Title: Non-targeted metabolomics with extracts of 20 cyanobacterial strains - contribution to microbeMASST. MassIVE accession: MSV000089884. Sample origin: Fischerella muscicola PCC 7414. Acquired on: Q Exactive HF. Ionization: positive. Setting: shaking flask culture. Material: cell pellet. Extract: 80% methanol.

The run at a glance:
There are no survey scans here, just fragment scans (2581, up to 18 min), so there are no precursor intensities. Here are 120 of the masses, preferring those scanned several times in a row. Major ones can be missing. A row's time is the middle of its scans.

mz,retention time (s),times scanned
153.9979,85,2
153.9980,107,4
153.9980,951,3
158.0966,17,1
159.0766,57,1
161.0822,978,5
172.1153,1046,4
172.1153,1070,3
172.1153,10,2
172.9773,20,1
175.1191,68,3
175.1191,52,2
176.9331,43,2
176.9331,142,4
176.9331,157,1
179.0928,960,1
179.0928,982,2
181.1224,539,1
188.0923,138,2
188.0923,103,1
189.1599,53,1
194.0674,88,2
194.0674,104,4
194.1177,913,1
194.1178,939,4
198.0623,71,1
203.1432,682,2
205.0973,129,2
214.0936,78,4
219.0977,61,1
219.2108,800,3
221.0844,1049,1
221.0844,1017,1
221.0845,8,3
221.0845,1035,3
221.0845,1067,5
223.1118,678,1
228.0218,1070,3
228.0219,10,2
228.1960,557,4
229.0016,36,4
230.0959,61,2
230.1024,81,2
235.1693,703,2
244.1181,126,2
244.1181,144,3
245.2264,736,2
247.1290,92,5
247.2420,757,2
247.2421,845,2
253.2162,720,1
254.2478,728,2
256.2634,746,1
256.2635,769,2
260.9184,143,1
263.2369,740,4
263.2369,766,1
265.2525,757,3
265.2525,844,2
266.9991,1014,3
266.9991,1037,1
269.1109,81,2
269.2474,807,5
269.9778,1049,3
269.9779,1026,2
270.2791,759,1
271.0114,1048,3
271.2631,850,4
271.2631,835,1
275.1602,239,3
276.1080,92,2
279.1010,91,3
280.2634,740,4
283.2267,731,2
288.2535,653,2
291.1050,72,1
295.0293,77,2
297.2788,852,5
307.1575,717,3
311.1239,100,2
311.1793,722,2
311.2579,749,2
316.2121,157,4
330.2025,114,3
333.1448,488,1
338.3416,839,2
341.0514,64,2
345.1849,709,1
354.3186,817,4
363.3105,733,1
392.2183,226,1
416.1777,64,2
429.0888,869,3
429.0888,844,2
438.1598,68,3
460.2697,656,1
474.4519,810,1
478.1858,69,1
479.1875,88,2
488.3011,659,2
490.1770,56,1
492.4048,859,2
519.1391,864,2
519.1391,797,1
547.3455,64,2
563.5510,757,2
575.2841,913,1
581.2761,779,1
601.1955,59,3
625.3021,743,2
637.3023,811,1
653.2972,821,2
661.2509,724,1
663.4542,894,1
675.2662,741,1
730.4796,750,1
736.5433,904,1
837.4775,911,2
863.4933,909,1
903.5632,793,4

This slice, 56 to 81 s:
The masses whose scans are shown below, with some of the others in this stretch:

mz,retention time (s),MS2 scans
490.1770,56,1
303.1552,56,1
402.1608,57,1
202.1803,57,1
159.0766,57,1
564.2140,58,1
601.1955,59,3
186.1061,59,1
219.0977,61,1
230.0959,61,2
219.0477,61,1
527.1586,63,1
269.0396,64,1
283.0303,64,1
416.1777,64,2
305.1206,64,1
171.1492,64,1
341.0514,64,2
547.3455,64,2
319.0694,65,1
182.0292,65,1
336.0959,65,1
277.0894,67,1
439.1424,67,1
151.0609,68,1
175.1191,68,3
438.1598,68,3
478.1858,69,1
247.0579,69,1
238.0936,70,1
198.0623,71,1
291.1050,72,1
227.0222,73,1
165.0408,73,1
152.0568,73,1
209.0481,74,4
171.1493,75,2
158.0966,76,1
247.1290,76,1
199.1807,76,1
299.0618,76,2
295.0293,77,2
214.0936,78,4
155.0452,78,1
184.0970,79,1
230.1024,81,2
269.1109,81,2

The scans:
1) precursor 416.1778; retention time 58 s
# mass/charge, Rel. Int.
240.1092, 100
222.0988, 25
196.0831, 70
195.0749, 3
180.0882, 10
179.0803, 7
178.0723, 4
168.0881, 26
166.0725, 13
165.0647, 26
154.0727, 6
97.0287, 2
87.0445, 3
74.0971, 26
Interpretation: Peaks explained: 168.0881 C6H10N5O+, 74.0971 C4H12N+. Likely formula C16H25N5O8 ([M+H]+, ion C16H26N5O8+). Class: Pteridines and derivatives.

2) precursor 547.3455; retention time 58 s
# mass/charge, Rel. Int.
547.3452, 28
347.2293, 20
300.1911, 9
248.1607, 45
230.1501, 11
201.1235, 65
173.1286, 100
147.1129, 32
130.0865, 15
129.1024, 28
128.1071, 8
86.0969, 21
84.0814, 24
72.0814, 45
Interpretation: Assigned ions: 201.1235 C9H17N2O3+, 173.1286 C8H17N2O2+, 72.0814 C4H10N+. Likely formula C24H46N6O8 ([M+H]+, ion C24H47N6O8+). Class: Carboxylic acids and derivatives.

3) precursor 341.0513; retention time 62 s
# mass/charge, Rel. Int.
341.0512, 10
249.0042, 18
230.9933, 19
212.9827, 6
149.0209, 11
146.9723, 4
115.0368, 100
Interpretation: Fragments: 249.0042 C6H10NaO7S+, 115.0368 C3H8NaO3+. Likely O=S(=O)(O)CC1OC(OCC(O)CO)C(O)C(O)C1O or a close isomer (C9H18O10S, [M+Na]+). Class: Glycerolipids.

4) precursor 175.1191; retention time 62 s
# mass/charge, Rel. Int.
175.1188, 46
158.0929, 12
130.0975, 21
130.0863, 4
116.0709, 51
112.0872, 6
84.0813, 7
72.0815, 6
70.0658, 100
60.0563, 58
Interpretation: Assigned product ions: 116.0709 C5H10NO2+, 70.0658 C4H8N+. Level 2: Arginine | C6H14N4O2 | [M+H]+ | N=C(N)NCCCC(N)C(=O)O Isomers are not excluded. Belongs to Carboxylic acids and derivatives.

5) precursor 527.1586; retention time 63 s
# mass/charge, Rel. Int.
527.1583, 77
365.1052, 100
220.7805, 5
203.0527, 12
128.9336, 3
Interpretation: Mass differences fit C12H20O10 to 203.0527. Assigned ions: 365.1052 C12H22NaO11+, 203.0527 C6H12NaO6+. Likely formula C18H32O16 ([M+Na]+, ion C18H32NaO16+). Class: Organooxygen compounds.
Chance of each structure for C18H32O16 [M+Na]+:
  Melezitose, OCC1OC(OC2C(O)C(CO)OC2(CO)OC2OC(CO)C(O)C(O)C2O)C(O)C(O)C1O (0.32)
  none of these (0.68)

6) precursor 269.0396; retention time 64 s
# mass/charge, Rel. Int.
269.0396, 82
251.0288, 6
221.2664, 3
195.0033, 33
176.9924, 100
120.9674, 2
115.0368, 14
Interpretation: Assigned product ions: 195.0033 C3H9NaO6P+, 176.9924 C3H7NaO5P+, 115.0368 C3H8NaO3+. Tentatively glycero-3-phospho-(1'-glycerol), O=P(O)(OCC(O)CO)OCC(O)CO (C6H15O8P, [M+Na]+).
Chance of each structure for C6H15O8P [M+Na]+:
  glycero-3-phospho-(1'-glycerol), O=P(O)(OCC(O)CO)OCC(O)CO (0.51)
  bis(1,3-dihydroxypropan-2-yl) hydrogen phosphate, O=P(O)(OC(CO)CO)OC(CO)CO (0.07)
  O=P(O)(OCC(O)CO)OC(CO)CO (0.04)
  none of these (0.38)

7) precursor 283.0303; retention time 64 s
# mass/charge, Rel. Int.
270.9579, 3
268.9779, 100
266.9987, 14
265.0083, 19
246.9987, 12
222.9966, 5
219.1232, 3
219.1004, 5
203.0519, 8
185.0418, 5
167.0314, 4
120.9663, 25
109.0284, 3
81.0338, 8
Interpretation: Reads as inorganic or metal-containing ion. This scan alone may not settle the call.

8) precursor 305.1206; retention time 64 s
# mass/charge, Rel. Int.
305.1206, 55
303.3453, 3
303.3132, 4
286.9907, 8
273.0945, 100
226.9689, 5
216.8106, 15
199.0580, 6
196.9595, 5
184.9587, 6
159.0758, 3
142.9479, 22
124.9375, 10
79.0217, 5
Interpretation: Mass differences fit CH4O to 273.0945. Ranked ion formulas (unconfirmed): C17H21O3S+, score 0.17.

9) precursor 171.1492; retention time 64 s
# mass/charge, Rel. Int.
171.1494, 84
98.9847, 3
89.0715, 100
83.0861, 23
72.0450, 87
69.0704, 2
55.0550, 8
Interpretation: Fragments: 89.0715 C3H9N2O+, 83.0861 C6H11+, 72.0450 C3H6NO+. Likely formula C9H18N2O ([M+H]+, ion C9H19N2O+).
Chance of each structure for C9H18N2O [M+H]+:
  3-Cyclohexyl-1,1-dimethylurea, CN(C)C(=O)NC1CCCCC1 (0.28)
  none of these (0.72)

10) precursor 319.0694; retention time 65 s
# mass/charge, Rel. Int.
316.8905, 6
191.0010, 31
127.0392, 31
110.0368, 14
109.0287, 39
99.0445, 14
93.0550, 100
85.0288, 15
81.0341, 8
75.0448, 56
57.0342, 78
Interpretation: Comes out with scan 3, and the two masses fit one molecule, C9H18O10S, as [M+Na]+ there and [M+H]+ here. The ion is then C9H19O10S+.
Chance of each structure for C9H18O10S [M+H]+:
  O=S(=O)(O)CC1OC(OCC(O)CO)C(O)C(O)C1O (0.48)
  O=S(=O)(O)CC1OC(OC(CO)CO)C(O)C(O)C1O (0.12)
  none of these (0.40)

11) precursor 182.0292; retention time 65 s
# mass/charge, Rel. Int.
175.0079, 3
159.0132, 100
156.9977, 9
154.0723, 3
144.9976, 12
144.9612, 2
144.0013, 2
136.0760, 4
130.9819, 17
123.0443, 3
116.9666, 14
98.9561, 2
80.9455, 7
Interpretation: Reads as inorganic or metal-containing ion. This scan alone may not settle the call.

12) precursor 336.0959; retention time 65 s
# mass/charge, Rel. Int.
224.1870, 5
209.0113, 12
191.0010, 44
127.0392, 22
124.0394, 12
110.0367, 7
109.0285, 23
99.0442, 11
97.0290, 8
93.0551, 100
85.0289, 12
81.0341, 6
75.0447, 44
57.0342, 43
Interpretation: Appears at about the same time as scan 3, and together they fit one molecule, C9H18O10S, as [M+Na]+ there and [M+NH4]+ here. Peaks explained: 191.0010 C6H7O5S+, 93.0551 C3H9O3+, 75.0447 C3H7O2+. Tentatively O=S(=O)(O)CC1OC(OCC(O)CO)C(O)C(O)C1O or a related isomer (C9H18O10S, [M+NH4]+). Class: Glycerolipids.

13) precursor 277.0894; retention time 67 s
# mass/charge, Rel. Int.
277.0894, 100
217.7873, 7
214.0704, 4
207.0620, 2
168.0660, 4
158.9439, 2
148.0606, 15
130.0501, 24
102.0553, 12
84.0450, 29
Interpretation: Fragments with one fitting formula: 168.0660 C8H10NO3+, 130.0501 C5H8NO3+, 102.0553 C4H8NO2+, 84.0450 C4H6NO+.

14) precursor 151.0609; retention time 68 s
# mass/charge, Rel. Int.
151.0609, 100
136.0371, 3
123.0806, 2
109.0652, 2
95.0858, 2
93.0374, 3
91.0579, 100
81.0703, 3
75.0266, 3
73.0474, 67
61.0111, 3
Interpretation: Ion formula probably C6H15S2+.
Chance of each structure for C6H15S2 [M]+:
  CC[S+](CC)CCS (in silico) (0.20)
  none of these (0.80)

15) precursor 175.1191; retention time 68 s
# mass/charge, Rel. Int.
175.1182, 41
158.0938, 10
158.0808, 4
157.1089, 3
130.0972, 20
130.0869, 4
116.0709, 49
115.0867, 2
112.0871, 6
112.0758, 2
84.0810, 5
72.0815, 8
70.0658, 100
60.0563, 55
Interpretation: [M+H]+, C6H14N4O2, O=C(O)C(N)CCCNC(=N)N, Arginine [level 2]. Belongs to Organic acids and derivatives > Carboxylic acids and derivatives.

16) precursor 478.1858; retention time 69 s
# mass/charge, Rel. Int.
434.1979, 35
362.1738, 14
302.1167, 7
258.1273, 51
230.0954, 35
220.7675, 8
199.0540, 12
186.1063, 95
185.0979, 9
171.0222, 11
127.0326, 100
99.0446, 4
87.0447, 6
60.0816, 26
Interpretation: Mass differences fit CO2 to 434.1979. Fragments with one fitting formula: 87.0447 C4H7O2+.

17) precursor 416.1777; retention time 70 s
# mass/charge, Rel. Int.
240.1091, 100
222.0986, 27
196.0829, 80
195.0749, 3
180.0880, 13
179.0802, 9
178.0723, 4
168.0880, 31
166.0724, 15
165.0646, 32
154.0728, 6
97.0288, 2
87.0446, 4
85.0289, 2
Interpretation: Likely formula C16H25N5O8 ([M+H]+, ion C16H26N5O8+). Class: Pteridines and derivatives.

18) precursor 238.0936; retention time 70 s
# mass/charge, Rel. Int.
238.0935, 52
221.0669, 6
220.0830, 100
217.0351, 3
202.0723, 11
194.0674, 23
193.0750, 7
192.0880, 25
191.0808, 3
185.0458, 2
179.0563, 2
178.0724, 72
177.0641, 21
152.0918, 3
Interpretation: Biopterin, C9H11N5O3, [M+H]+, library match (level 2). SMILES CC(O)C(O)c1cnc2[nH]c(N)nc(=O)c2n1. (Organoheterocyclic compounds / Pteridines and derivatives)

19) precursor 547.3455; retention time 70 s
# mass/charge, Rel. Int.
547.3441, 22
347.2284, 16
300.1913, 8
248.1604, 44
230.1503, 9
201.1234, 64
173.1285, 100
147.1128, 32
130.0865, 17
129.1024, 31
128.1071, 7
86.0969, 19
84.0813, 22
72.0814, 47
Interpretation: Assigned product ions: 248.1604 C10H22N3O4+, 201.1234 C9H17N2O3+, 173.1285 C8H17N2O2+, 147.1128 C6H15N2O2+, 129.1024 C6H13N2O+, 72.0814 C4H10N+. Likely formula C24H46N6O8 ([M+H]+, ion C24H47N6O8+). Class: Carboxylic acids and derivatives.

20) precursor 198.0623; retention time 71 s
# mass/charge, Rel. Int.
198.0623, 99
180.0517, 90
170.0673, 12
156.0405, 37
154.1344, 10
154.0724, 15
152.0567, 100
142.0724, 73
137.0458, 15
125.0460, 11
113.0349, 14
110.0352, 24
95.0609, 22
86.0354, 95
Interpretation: Assigned product ions: 180.0517 C6H6N5O2+, 156.0405 C5H6N3O3+, 152.0567 C5H6N5O+, 110.0352 C4H4N3O+. Likely formula C6H7N5O3 ([M+H]+, ion C6H8N5O3+).
Chance of each structure for C6H7N5O3 [M+H]+:
  CN1C(=O)NC2=NNC=NC2(O)C1=O (0.10)
  Nc1nc(=O)c2c([nH]1)NC(O)C(=O)N2 (in silico) (0.07)
  NC1=NC2=NCC(=O)NC2(O)C(=O)N1 (in silico) (0.05)
  none of these (0.78)

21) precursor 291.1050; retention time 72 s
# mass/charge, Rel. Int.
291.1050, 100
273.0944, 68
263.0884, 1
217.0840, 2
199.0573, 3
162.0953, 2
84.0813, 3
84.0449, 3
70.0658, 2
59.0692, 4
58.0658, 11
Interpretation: Mass differences fit H2O to 273.0944. Fragments with one fitting formula: 58.0658 C3H8N+.

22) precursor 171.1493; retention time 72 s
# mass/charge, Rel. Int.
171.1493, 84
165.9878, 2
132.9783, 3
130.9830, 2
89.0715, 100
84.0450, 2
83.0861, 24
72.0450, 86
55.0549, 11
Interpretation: Fragments: 89.0715 C3H9N2O+, 83.0861 C6H11+, 72.0450 C3H6NO+, 55.0549 C4H7+. Likely formula C9H18N2O ([M+H]+, ion C9H19N2O+).
Chance of each structure for C9H18N2O [M+H]+:
  3-Cyclohexyl-1,1-dimethylurea, CN(C)C(=O)NC1CCCCC1 (0.28)
  none of these (0.72)

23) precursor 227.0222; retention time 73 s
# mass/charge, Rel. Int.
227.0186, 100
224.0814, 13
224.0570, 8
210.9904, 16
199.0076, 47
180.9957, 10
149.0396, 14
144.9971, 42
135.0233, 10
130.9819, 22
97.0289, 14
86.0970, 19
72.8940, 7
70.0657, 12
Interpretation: Fragments with one fitting formula: 97.0289 C5H5O2+.

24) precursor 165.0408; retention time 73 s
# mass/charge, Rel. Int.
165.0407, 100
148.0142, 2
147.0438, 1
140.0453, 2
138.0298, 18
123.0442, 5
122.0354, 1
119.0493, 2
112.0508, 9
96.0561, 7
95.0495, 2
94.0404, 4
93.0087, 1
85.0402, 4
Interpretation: Neutral formula C6H4N4O2 ([M+H]+); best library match Lumazine, SMILES c1cnc2nc(O)nc(O)c2n1. Class: Organoheterocyclic compounds > Pteridines and derivatives.

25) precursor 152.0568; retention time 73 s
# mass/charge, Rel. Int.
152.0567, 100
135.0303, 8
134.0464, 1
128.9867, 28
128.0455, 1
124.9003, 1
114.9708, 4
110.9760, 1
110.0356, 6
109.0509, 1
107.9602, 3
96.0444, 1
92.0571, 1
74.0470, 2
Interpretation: Mass differences fit NH3 to 135.0303. Fragments: 135.0303 C5H3N4O+, 110.0356 C4H4N3O+. Ion formula C5H6N5O+; adduct and structure open.

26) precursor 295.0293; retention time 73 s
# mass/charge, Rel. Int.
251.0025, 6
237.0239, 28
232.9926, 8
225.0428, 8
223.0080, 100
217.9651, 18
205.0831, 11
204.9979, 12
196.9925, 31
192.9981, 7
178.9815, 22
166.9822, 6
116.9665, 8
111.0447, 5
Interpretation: Reads as metal adduct ion.

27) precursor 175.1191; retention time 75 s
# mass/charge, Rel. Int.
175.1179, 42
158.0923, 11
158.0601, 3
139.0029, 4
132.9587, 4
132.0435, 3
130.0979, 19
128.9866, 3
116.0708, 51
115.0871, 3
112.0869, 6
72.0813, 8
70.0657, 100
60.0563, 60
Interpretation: Assigned product ions: 130.0979 C5H12N3O+, 116.0708 C5H10NO2+, 70.0657 C4H8N+. Putatively Arginine (C6H14N4O2, [M+H]+): N(CCCC(N)C(=O)O)C(=N)N. Compound class: Organic acids and derivatives > Carboxylic acids and derivatives.

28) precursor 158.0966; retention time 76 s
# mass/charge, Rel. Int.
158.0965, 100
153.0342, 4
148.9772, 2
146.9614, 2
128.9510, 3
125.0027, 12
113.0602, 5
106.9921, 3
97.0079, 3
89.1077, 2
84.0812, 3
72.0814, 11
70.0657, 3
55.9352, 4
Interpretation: Not annotated.

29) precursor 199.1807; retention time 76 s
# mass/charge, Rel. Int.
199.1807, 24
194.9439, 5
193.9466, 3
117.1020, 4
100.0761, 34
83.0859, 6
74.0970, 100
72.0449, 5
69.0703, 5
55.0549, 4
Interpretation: Fragments: 100.0761 C5H10NO+, 74.0970 C4H12N+. Likely formula C11H22N2O ([M+H]+, ion C11H23N2O+). Class: Organic carbonic acids and derivatives.
Chance of each structure for C11H22N2O [M+H]+:
  3-cyclohexyl-1,1-diethylurea, CCN(CC)C(=O)NC1CCCCC1 (0.20)
  none of these (0.80)

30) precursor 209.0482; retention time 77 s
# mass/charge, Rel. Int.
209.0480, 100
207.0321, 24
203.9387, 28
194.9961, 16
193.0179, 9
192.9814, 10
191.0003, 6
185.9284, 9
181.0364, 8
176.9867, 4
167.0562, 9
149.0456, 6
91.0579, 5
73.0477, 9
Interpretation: Reads as siloxane background ion. This scan alone may not settle the call.

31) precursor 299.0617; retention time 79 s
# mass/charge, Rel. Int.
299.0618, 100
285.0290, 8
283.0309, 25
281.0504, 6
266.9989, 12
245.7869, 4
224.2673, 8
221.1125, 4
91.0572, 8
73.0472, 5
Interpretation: Reads as metal adduct ion.

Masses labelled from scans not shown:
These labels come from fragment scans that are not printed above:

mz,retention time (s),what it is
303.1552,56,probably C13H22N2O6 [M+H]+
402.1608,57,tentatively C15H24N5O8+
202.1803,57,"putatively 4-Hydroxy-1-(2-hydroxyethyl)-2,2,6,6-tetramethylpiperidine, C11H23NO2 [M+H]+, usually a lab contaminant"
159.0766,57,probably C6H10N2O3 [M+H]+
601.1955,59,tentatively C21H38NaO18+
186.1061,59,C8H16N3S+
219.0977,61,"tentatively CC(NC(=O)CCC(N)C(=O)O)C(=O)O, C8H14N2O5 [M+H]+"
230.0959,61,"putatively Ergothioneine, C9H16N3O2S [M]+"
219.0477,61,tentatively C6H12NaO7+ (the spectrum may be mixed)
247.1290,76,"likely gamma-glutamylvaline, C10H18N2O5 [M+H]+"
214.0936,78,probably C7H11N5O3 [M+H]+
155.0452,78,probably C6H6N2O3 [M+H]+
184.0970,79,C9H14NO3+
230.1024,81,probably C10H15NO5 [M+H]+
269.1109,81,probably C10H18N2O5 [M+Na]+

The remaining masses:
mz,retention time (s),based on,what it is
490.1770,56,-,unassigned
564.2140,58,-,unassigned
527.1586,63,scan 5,probably C18H32O16 [M+Na]+
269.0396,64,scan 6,"tentatively glycero-3-phospho-(1'-glycerol), C6H15O8P [M+Na]+"
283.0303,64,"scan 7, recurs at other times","probably an inorganic or metal-containing ion (perhaps background, or a peak's tail)"
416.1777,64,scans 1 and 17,probably C16H25N5O8 [M+H]+
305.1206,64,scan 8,unassigned
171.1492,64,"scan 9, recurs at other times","probably C9H18N2O [M+H]+ (perhaps background, or a peak's tail)"
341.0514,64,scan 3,"likely O=S(=O)(O)CC1OC(OCC(O)CO)C(O)C(O)C1O or an isomer, C9H18O10S [M+Na]+"
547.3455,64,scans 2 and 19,probably C24H46N6O8 [M+H]+
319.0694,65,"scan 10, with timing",probably [M+H]+ of the molecule that gives 341.0514 (likely O=S(=O)(O)CC1OC(OCC(O)CO)C(O)C(O)C1O or an isomer)
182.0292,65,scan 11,probably an inorganic or metal-containing ion
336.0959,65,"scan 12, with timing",probably [M+NH4]+ of the molecule that gives 341.0514 (likely O=S(=O)(O)CC1OC(OCC(O)CO)C(O)C(O)C1O or an isomer)
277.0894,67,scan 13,unassigned
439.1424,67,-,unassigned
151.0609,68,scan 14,tentatively C6H15S2+
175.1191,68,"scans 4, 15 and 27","putatively Arginine, C6H14N4O2 [M+H]+"
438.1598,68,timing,probably [M+Na]+ of the molecule that gives 416.1777 (C16H25N5O8)
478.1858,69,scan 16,unassigned
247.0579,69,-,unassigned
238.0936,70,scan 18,"putatively Biopterin, C9H11N5O3 [M+H]+"
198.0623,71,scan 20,probably C6H7N5O3 [M+H]+
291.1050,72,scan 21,unassigned
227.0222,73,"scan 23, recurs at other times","unassigned (perhaps background, or a peak's tail)"
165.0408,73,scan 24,"putatively Lumazine, C6H4N4O2 [M+H]+"
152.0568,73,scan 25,probably C5H6N5O+
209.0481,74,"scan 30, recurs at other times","probably a siloxane background ion (perhaps background, or a peak's tail)"
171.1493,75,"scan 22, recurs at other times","probably C9H18N2O [M+H]+ (perhaps background, or a peak's tail)"
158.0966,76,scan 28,unassigned
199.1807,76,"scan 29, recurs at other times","probably C11H22N2O [M+H]+ (perhaps background, or a peak's tail)"
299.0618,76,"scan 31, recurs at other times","probably a metal adduct ion (perhaps background, or a peak's tail)"
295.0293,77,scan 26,probably a metal adduct ion

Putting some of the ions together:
- At 64 s, 2 masses probably come from one molecule, C16H25N5O8: 416.1777 [M+H]+ and 438.1598 [M+Na]+.
- At 64 s, 3 masses probably come from one molecule, likely O=S(=O)(O)CC1OC(OCC(O)CO)C(O)C(O)C1O or an isomer (C9H18O10S): 341.0514 [M+Na]+, 319.0694 [M+H]+ and 336.0959 [M+NH4]+.